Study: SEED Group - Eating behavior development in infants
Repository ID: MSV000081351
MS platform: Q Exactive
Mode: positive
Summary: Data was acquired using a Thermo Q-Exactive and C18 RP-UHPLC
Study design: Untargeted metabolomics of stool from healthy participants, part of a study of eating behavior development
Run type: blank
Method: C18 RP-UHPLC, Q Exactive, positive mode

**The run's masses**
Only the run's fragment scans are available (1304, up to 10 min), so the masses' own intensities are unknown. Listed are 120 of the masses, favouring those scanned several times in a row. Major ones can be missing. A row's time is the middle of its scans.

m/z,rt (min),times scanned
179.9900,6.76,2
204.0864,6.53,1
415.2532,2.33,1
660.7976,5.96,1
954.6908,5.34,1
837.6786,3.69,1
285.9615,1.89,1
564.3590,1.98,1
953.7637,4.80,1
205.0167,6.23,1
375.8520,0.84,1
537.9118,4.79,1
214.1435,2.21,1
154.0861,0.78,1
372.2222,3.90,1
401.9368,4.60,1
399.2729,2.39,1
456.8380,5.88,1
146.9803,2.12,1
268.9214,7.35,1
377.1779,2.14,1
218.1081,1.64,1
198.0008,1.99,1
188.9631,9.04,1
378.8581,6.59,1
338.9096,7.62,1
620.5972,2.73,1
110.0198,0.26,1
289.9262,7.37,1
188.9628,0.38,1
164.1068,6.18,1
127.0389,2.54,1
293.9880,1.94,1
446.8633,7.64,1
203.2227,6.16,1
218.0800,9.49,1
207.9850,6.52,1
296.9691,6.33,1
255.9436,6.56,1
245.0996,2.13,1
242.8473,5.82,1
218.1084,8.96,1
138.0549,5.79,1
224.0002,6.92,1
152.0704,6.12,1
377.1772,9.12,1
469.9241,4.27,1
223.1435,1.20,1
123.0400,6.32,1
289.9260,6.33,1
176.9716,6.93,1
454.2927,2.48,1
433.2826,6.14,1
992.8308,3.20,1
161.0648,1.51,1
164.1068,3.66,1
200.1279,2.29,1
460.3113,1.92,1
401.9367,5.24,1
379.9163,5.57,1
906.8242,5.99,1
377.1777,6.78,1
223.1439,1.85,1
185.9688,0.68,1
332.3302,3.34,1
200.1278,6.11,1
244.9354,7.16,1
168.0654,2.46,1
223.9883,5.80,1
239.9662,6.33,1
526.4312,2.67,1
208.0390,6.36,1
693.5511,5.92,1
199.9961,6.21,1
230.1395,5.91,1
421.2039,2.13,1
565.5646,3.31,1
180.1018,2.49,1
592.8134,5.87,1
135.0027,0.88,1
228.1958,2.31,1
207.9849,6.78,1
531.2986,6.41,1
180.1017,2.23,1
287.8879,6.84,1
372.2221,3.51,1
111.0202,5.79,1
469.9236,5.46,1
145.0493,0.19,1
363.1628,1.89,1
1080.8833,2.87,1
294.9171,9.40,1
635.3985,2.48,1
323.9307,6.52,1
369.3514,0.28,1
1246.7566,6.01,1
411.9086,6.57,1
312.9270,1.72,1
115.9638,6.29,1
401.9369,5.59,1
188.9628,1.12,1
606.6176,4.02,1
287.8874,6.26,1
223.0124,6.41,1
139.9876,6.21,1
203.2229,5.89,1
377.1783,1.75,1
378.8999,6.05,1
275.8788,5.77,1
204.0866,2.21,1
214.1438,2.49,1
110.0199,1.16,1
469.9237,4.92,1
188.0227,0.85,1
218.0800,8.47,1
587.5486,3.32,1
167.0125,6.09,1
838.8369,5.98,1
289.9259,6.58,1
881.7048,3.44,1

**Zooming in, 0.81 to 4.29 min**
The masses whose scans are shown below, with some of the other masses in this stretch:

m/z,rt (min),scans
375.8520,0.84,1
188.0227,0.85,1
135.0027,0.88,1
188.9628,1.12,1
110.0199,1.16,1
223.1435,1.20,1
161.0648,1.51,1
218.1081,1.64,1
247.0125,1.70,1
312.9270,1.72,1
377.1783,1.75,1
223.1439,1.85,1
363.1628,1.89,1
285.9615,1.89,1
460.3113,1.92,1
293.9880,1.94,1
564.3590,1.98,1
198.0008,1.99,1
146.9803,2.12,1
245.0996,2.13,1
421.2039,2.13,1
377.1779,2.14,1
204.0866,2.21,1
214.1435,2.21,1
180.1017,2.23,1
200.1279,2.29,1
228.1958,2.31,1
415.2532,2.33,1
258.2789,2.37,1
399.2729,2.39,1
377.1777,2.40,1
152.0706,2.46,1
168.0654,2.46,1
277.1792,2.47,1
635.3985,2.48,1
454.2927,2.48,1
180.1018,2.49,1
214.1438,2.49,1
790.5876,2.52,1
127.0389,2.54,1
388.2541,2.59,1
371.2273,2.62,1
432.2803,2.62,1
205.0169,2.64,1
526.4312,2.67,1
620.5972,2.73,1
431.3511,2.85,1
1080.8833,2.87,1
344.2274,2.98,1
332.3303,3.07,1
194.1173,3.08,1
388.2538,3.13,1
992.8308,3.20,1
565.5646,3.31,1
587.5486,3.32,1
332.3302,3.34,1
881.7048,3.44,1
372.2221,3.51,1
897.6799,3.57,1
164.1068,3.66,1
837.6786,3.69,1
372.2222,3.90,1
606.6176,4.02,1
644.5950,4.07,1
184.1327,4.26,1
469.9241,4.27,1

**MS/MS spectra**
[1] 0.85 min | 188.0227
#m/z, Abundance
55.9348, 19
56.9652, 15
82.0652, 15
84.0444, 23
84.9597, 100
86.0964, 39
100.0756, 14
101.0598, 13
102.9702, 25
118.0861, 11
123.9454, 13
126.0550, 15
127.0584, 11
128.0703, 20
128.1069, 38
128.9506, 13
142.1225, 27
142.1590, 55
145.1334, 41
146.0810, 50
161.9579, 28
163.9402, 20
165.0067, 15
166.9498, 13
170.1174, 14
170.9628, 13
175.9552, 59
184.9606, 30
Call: Small ions: 84.0444 C4H6NO+. Commonly read as 84.0444 (glutamate or glutamine fragment), though other structures fit.

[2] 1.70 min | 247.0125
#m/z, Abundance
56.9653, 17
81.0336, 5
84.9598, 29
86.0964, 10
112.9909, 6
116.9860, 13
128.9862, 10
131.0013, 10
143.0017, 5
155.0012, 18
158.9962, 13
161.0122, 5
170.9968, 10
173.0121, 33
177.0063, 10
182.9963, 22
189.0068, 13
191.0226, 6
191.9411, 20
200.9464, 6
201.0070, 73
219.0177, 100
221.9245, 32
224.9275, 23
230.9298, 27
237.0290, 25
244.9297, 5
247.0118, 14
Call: Likely metal adduct ion. (p = 0.62)

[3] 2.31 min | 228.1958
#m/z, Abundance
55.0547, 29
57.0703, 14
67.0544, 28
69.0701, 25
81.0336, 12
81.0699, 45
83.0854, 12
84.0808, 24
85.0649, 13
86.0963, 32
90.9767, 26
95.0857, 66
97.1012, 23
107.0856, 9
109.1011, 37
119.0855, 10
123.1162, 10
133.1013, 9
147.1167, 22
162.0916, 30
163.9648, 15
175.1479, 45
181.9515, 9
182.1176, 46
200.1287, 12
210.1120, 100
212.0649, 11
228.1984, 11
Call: C13H26NO2+; most likely C13H25NO2 as [M+H]+. No structure assigned. (p = 0.84).
Peak assignments:
m/z 55.0547 C4H7+
m/z 57.0703 C4H9+
m/z 67.0544 C5H7+
m/z 69.0701 C5H9+
m/z 81.0336 C5H5O+
m/z 81.0699 C6H9+
m/z 83.0854 C6H11+
m/z 84.0808 C5H10N+
m/z 85.0649 C5H9O+
m/z 86.0963 C5H12N+
m/z 95.0857 C7H11+
m/z 97.1012 C7H13+
m/z 107.0856 C8H11+
m/z 109.1011 C8H13+
m/z 119.0855 C9H11+
m/z 123.1162 C9H15+
m/z 133.1013 C10H13+
m/z 147.1167 C11H15+
m/z 175.1479 C13H19+
m/z 228.1984 precursor

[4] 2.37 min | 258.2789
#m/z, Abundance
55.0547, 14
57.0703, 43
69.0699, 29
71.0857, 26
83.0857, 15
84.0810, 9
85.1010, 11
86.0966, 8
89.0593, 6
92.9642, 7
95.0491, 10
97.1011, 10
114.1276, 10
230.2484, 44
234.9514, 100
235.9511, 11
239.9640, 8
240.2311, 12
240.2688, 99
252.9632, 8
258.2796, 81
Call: Composition C16H36NO+; not identified further. (p = 0.98).
Chance of each structure for C16H35NO [M+H]+:
1-aminohexadecan-2-ol, CCCCCCCCCCCCCCC(O)CN, p=0.13
2-aminohexadecan-1-ol, CCCCCCCCCCCCCCC(N)CO, p=0.05
other, p=0.82
Peak assignments:
m/z 55.0547 C4H7+
m/z 57.0703 C4H9+
m/z 69.0699 C5H9+
m/z 71.0857 C5H11+
m/z 83.0857 C6H11+
m/z 84.0810 C5H10N+
m/z 85.1010 C6H13+
m/z 86.0966 C5H12N+
m/z 97.1011 C7H13+
m/z 114.1276 C7H16N+
m/z 230.2484 C14H32NO+
m/z 240.2688 C16H34N+
m/z 258.2796 precursor

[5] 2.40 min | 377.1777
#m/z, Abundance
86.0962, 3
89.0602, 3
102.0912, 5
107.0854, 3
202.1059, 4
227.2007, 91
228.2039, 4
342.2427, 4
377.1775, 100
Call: C15H30NaO9+; most likely C15H30O9 as [M+Na]+. No structure assigned. This scan alone may not settle the call. (p = 0.91).
Chance of each structure for C15H30O9 [M+Na]+:
O=C(O)CCOCCOCCOCCOCCOCCOCCO, p=0.12
other, p=0.88

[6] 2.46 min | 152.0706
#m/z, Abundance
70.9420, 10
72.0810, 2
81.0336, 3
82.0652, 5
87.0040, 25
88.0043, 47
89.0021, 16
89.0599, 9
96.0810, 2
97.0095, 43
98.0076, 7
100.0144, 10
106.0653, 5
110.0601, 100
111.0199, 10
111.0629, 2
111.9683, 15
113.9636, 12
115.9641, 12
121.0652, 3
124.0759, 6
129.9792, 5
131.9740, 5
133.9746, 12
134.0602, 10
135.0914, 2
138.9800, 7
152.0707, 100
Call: C8H10NO2+; most likely C8H9NO2 as [M+H]+. No structure assigned.

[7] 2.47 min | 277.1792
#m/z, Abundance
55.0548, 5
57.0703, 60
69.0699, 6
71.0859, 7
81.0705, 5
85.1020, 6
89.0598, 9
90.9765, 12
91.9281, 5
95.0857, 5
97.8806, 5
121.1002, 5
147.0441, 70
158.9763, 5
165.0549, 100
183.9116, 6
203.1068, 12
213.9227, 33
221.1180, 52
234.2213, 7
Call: [M+H]+ of C17H24O3; a weak lead is 3,5-Di-tert-butyl-4-hydroxycinnamic acid, (E)-, CC(C)(C)c1cc(C=CC(=O)O)cc(C(C)(C)C)c1O or something close to it. (p = 0.52). Likely class: Cinnamic acids and derivatives.
Chance of each structure for C17H24O3 [M+H]+:
3,5-Di-tert-butyl-4-hydroxycinnamic acid, (E)-, CC(C)(C)c1cc(C=CC(=O)O)cc(C(C)(C)C)c1O, p=0.40
6,8-ditert-butyl-2-hydroxy-2,3-dihydrochromen-4-one, CC(C)(C)c1cc2c(c(C(C)(C)C)c1)OC(O)CC2=O, p=0.04
other, p=0.56
Peak assignments:
m/z 55.0548 C4H7+
m/z 57.0703 C4H9+
m/z 69.0699 C5H9+
m/z 71.0859 C5H11+
m/z 81.0705 C6H9+
m/z 85.1020 C6H13+
m/z 95.0857 C7H11+
m/z 121.1002 C9H13+
m/z 147.0441 C9H7O2+
m/z 165.0549 C9H9O3+
m/z 203.1068 C13H15O2+
m/z 221.1180 C13H17O3+

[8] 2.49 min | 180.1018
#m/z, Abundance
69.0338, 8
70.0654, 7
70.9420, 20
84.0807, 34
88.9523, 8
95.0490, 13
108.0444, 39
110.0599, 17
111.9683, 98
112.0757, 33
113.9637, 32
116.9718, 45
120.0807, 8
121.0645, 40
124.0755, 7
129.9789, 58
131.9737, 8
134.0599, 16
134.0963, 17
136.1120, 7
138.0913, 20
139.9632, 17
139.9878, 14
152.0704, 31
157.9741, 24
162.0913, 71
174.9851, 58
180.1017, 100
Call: C10H14NO2+; most likely C10H13NO2 as [M+H]+. No structure assigned.

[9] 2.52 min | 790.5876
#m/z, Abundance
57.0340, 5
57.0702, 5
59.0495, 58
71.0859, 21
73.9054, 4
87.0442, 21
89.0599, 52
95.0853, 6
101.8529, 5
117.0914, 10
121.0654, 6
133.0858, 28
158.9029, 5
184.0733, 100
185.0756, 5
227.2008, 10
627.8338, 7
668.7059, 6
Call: Small ions: 133.0858 C6H13O3+, 121.0654 C8H9O+, 117.0914 C6H13O2+, 95.0853 C7H11+, 89.0599 C4H9O2+, 87.0442 C4H7O2+, 71.0859 C5H11+, 59.0495 C3H7O+. Commonly read as 133.0858 (polyethylene glycol unit), 89.0599 (polyethylene glycol unit), though other structures fit.

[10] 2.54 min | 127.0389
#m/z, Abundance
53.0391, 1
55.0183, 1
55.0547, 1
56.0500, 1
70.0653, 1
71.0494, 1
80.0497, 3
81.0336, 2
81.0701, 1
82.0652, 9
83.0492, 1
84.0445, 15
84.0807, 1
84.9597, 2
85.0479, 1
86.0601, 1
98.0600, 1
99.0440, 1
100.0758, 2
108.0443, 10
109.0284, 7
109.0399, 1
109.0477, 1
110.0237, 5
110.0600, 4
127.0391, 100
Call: Composition C6H7O3+; not identified further.

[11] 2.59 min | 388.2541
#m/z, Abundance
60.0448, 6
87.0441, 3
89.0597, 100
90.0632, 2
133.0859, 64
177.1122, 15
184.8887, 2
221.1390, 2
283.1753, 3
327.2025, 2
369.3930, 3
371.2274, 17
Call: Likely Octaethylene glycol, OCCOCCOCCOCCOCCOCCOCCOCCO (C16H34O9, [M+NH4]+). (p = 0.90). Likely class: Organooxygen compounds.
Chance of each structure for C16H34O9 [M+NH4]+:
Octaethylene glycol, OCCOCCOCCOCCOCCOCCOCCOCCO, p=0.90
other, p=0.10
Peak assignments:
m/z 89.0597 C4H9O2+ (*CCOCCO)
m/z 133.0859 C6H13O3+ (*CCOCCOCCO)
m/z 177.1122 C8H17O4+ (*CCOCCOCCOCCO)
m/z 371.2274 C16H35O9+

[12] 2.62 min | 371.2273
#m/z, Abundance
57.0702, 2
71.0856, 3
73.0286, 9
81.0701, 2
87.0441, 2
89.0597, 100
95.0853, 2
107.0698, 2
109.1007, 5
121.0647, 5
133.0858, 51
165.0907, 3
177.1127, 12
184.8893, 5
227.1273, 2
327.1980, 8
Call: Likely Octaethylene glycol, OCCOCCOCCOCCOCCOCCOCCOCCO (C16H34O9, [M+H]+). (p = 0.90). Likely class: Organooxygen compounds.
Chance of each structure for C16H34O9 [M+H]+:
Octaethylene glycol, OCCOCCOCCOCCOCCOCCOCCOCCO, p=0.90
other, p=0.10
Peak assignments:
m/z 73.0286 C3H5O2+
m/z 89.0597 C4H9O2+ (*CCOCCO)
m/z 109.1007 C8H13+
m/z 121.0647 C8H9O+
m/z 133.0858 C6H13O3+ (*CCOCCOCCO)
m/z 177.1127 C8H17O4+ (*CCOCCOCCOCCO)

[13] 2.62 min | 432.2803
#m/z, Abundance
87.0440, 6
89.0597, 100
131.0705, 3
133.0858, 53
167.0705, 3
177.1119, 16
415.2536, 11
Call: Likely Nonaethylene glycol, OCCOCCOCCOCCOCCOCCOCCOCCOCCO (C18H38O10, [M+NH4]+). (p = 0.88). Likely class: Organooxygen compounds.
Chance of each structure for C18H38O10 [M+NH4]+:
Nonaethylene glycol, OCCOCCOCCOCCOCCOCCOCCOCCOCCO, p=0.88
other, p=0.12
Peak assignments:
m/z 87.0440 C4H7O2+
m/z 89.0597 C4H9O2+ (*CCOCCO)
m/z 133.0858 C6H13O3+ (*CCOCCOCCO)
m/z 177.1119 C8H17O4+ (*CCOCCOCCOCCO)
m/z 415.2536 C18H39O10+

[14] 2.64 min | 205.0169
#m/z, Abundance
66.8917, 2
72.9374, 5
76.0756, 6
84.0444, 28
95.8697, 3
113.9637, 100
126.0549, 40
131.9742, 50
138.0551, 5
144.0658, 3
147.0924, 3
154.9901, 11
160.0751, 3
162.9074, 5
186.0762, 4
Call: Likely inorganic or metal-containing ion. This scan alone may not settle the call. (p = 0.78)

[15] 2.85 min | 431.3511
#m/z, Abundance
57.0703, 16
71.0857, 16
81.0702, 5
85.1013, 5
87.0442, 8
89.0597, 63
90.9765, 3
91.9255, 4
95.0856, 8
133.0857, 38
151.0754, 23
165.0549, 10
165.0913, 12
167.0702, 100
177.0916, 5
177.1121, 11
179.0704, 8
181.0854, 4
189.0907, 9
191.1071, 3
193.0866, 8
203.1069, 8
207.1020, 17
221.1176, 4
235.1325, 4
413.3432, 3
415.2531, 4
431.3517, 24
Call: Ion formula probably C28H47O3+. (p = 0.73).
Chance of each structure for C28H46O3 [M+H]+:
CC(=CCC1=C(O)C(C)=C(C)C(=O)C1=O)CCCC(C)CCCC(C)CCCC(C)C, p=0.14
CC1=C(C)C2=C(CCC(C)(CCCC(C)CCCC(C)CCCC(C)C)O2)C(=O)C1=O, p=0.10
COC1=C(CC=C(C)CCCC(C)CCCC(C)CCCC(C)C)C(=O)C(C)=CC1=O, p=0.06
other, p=0.70
Peak assignments:
m/z 57.0703 C4H9+
m/z 71.0857 C5H11+
m/z 81.0702 C6H9+
m/z 85.1013 C6H13+
m/z 87.0442 C4H7O2+
m/z 95.0856 C7H11+
m/z 151.0754 C9H11O2+
m/z 165.0549 C9H9O3+
m/z 165.0913 C10H13O2+
m/z 167.0702 C9H11O3+
m/z 177.0916 C11H13O2+
m/z 179.0704 C10H11O3+
m/z 189.0907 C12H13O2+
m/z 193.0866 C11H13O3+
m/z 203.1069 C13H15O2+
m/z 207.1020 C12H15O3+
m/z 221.1176 C13H17O3+
m/z 235.1325 C14H19O3+
m/z 431.3517 precursor

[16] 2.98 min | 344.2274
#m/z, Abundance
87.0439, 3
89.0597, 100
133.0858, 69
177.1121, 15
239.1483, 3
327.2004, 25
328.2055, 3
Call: [M+NH4]+ of C14H30O8: heptaethylene glycol, OCCOCCOCCOCCOCCOCCOCCO. (p = 0.96). Likely class: Organooxygen compounds.
Chance of each structure for C14H30O8 [M+NH4]+:
heptaethylene glycol, OCCOCCOCCOCCOCCOCCOCCO, p=0.96
other, p=0.04
Peak assignments:
m/z 89.0597 C4H9O2+ (*CCOCCO)
m/z 133.0858 C6H13O3+ (*CCOCCOCCO)
m/z 177.1121 C8H17O4+ (*CCOCCOCCOCCO)
m/z 327.2004 C14H31O8+

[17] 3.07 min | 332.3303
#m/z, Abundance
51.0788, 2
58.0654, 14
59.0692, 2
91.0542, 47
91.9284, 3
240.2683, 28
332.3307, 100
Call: Benzyl-dimethyl-tetradecylammonium, CCCCCCCCCCCCCC[N+](C)(C)Cc1ccccc1 or a close isomer (C23H42N, [M]+). (p = 0.96). Likely class: Benzene and substituted derivatives.
Peak assignments:
m/z 58.0654 C3H8N+
m/z 91.0542 C7H7+
m/z 240.2683 C16H34N+
m/z 332.3307 precursor

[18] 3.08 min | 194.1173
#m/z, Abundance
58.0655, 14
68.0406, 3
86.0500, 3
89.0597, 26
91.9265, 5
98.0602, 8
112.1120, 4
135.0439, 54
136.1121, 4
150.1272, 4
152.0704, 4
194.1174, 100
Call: Composition C11H16NO2+; not identified further. (p = 0.99).
Chance of each structure:
(3-carboxyphenyl)methyl-trimethylazanium, C[N+](C)(C)Cc1cccc(C(=O)O)c1 as [M]+, p=0.22
(4-carboxyphenyl)methyl-trimethylazanium, C[N+](C)(C)Cc1ccc(C(=O)O)cc1 as [M]+, p=0.17
1,3-Benzodioxolylbutanamine, CCC(N)Cc1ccc2c(c1)OCO2 as [M+H]+, p=0.11
C[N+](C)(C)CC(=O)c1ccc(O)cc1 as [M]+ (in silico), p=0.03
other, p=0.47
Peak assignments:
m/z 58.0655 C3H8N+
m/z 98.0602 C5H8NO+
m/z 112.1120 C7H14N+
m/z 135.0439 C8H7O2+
m/z 136.1121 C9H14N+
m/z 150.1272 C10H16N+
m/z 152.0704 C8H10NO2+
m/z 194.1174 precursor

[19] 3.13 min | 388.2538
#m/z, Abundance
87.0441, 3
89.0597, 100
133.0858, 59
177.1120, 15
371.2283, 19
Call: [M+NH4]+ of C16H34O9: Octaethylene glycol, OCCOCCOCCOCCOCCOCCOCCOCCO. (p = 0.91). Likely class: Organooxygen compounds.
Chance of each structure for C16H34O9 [M+NH4]+:
Octaethylene glycol, OCCOCCOCCOCCOCCOCCOCCOCCO, p=0.91
other, p=0.09
Peak assignments:
m/z 89.0597 C4H9O2+ (*CCOCCO)
m/z 133.0858 C6H13O3+ (*CCOCCOCCO)
m/z 177.1120 C8H17O4+ (*CCOCCOCCOCCO)
m/z 371.2283 C16H35O9+

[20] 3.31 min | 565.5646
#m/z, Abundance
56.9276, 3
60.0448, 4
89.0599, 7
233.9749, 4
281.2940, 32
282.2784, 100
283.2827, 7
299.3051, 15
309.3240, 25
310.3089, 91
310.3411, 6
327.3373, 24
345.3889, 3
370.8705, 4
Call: [M+H]+ of C36H72N2O2; a weak lead is N-[2-(hexadecanoylamino)ethyl]octadecanamide, CCCCCCCCCCCCCCCCCC(=O)NCCNC(=O)CCCCCCCCCCCCCCC or something close to it. (p = 0.64). Likely class: Fatty Acyls.
Peak assignments:
m/z 281.2940 C18H37N2+
m/z 282.2784 C18H36NO+
m/z 299.3051 C18H39N2O+
m/z 310.3089 C20H40NO+
m/z 327.3373 C20H43N2O+

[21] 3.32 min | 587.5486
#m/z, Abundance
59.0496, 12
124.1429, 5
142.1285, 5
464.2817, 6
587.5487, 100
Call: Elutes with scan 20, and the two masses fit one molecule, C36H72N2O2, as [M+H]+ there and [M+Na]+ here. The ion is then C36H72N2NaO2+.

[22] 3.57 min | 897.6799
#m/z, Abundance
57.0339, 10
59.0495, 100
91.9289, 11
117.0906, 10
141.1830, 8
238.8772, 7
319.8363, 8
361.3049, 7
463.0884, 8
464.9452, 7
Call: Small ions: 59.0495 C3H7O+, 57.0339 C3H5O+.

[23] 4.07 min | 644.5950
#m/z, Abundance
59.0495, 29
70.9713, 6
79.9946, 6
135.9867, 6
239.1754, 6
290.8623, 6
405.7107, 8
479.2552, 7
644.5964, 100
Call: Composition C40H79NNaO3+; not identified further. This ion alone may not settle the call.

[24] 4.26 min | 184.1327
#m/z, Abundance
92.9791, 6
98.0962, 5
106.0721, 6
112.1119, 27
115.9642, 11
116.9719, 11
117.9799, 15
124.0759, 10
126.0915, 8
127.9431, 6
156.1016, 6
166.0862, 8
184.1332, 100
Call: C10H18NO2+; most likely C10H17NO2 as [M+H]+. No structure assigned.

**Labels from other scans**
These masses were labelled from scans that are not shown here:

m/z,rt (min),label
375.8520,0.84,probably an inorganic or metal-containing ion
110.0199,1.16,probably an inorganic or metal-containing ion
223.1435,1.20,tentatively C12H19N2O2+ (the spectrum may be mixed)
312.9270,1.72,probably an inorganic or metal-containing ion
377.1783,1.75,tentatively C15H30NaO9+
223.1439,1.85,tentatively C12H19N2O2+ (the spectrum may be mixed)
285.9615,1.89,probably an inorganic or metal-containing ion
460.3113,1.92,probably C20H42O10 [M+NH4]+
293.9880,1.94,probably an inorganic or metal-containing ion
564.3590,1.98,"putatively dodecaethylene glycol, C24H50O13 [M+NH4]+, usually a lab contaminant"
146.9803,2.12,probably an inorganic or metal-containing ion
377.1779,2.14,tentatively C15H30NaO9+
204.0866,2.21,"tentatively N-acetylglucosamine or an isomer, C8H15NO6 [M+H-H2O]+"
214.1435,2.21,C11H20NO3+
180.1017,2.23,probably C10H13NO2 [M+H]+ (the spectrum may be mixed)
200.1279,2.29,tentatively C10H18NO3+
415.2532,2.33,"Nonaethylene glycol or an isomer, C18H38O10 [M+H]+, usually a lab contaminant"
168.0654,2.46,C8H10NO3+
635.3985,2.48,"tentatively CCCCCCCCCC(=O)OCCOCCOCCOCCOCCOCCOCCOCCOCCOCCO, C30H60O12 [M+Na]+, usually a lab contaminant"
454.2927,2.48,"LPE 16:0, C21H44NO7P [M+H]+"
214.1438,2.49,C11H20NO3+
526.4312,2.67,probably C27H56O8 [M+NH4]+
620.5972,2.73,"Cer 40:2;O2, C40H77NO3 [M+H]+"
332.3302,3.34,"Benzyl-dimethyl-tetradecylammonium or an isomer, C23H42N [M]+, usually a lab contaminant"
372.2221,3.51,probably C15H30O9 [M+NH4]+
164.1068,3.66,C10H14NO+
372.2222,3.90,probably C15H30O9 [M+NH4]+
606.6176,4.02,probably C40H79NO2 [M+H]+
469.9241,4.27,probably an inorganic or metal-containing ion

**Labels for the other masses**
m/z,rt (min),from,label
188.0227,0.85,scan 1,unlabelled
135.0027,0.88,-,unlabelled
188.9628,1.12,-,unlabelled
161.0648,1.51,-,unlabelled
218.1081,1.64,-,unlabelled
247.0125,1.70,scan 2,probably a metal adduct ion
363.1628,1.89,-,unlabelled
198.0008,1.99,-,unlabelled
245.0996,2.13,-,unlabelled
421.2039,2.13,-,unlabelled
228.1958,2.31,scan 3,probably C13H25NO2 [M+H]+
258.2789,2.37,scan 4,C16H36NO+
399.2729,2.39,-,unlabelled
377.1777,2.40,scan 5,probably C15H30O9 [M+Na]+
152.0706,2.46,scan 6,probably C8H9NO2 [M+H]+
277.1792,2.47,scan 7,"tentatively 3,5-Di-tert-butyl-4-hydroxycinnamic acid, (E)- or an isomer, C17H24O3 [M+H]+, usually a lab contaminant"
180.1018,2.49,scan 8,probably C10H13NO2 [M+H]+
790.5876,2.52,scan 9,unlabelled
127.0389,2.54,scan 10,probably C6H7O3+
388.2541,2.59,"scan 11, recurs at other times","likely Octaethylene glycol, C16H34O9 [M+NH4]+, usually a lab contaminant (perhaps background, or a peak's tail)"
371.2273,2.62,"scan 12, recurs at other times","likely Octaethylene glycol, C16H34O9 [M+H]+, usually a lab contaminant (perhaps background, or a peak's tail)"
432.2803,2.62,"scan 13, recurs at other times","likely Nonaethylene glycol, C18H38O10 [M+NH4]+, usually a lab contaminant (perhaps background, or a peak's tail)"
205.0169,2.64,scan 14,probably an inorganic or metal-containing ion
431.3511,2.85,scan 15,tentatively C28H47O3+
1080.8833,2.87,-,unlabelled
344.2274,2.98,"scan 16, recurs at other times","heptaethylene glycol, C14H30O8 [M+NH4]+, usually a lab contaminant (perhaps background, or a peak's tail)"
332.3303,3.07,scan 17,"Benzyl-dimethyl-tetradecylammonium or an isomer, C23H42N [M]+, usually a lab contaminant"
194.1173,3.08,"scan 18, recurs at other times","C11H16NO2+ (perhaps background, or a peak's tail)"
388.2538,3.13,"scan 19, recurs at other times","Octaethylene glycol, C16H34O9 [M+NH4]+, usually a lab contaminant (perhaps background, or a peak's tail)"
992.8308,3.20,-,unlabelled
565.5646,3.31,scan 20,"tentatively N-[2-(hexadecanoylamino)ethyl]octadecanamide or an isomer, C36H72N2O2 [M+H]+, usually a lab contaminant"
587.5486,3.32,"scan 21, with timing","probably [M+Na]+ of the molecule that gives 565.5646 (tentatively N-[2-(hexadecanoylamino)ethyl]octadecanamide or an isomer), usually a lab contaminant"
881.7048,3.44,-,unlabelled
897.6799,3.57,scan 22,unlabelled
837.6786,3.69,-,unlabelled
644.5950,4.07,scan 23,probably C40H79NNaO3+
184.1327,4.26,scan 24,probably C10H17NO2 [M+H]+

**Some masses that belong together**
- At 3.31 min, 2 masses probably come from one molecule, tentatively N-[2-(hexadecanoylamino)ethyl]octadecanamide or an isomer (C36H72N2O2), usually a lab contaminant: 565.5646 [M+H]+ and 587.5486 [M+Na]+.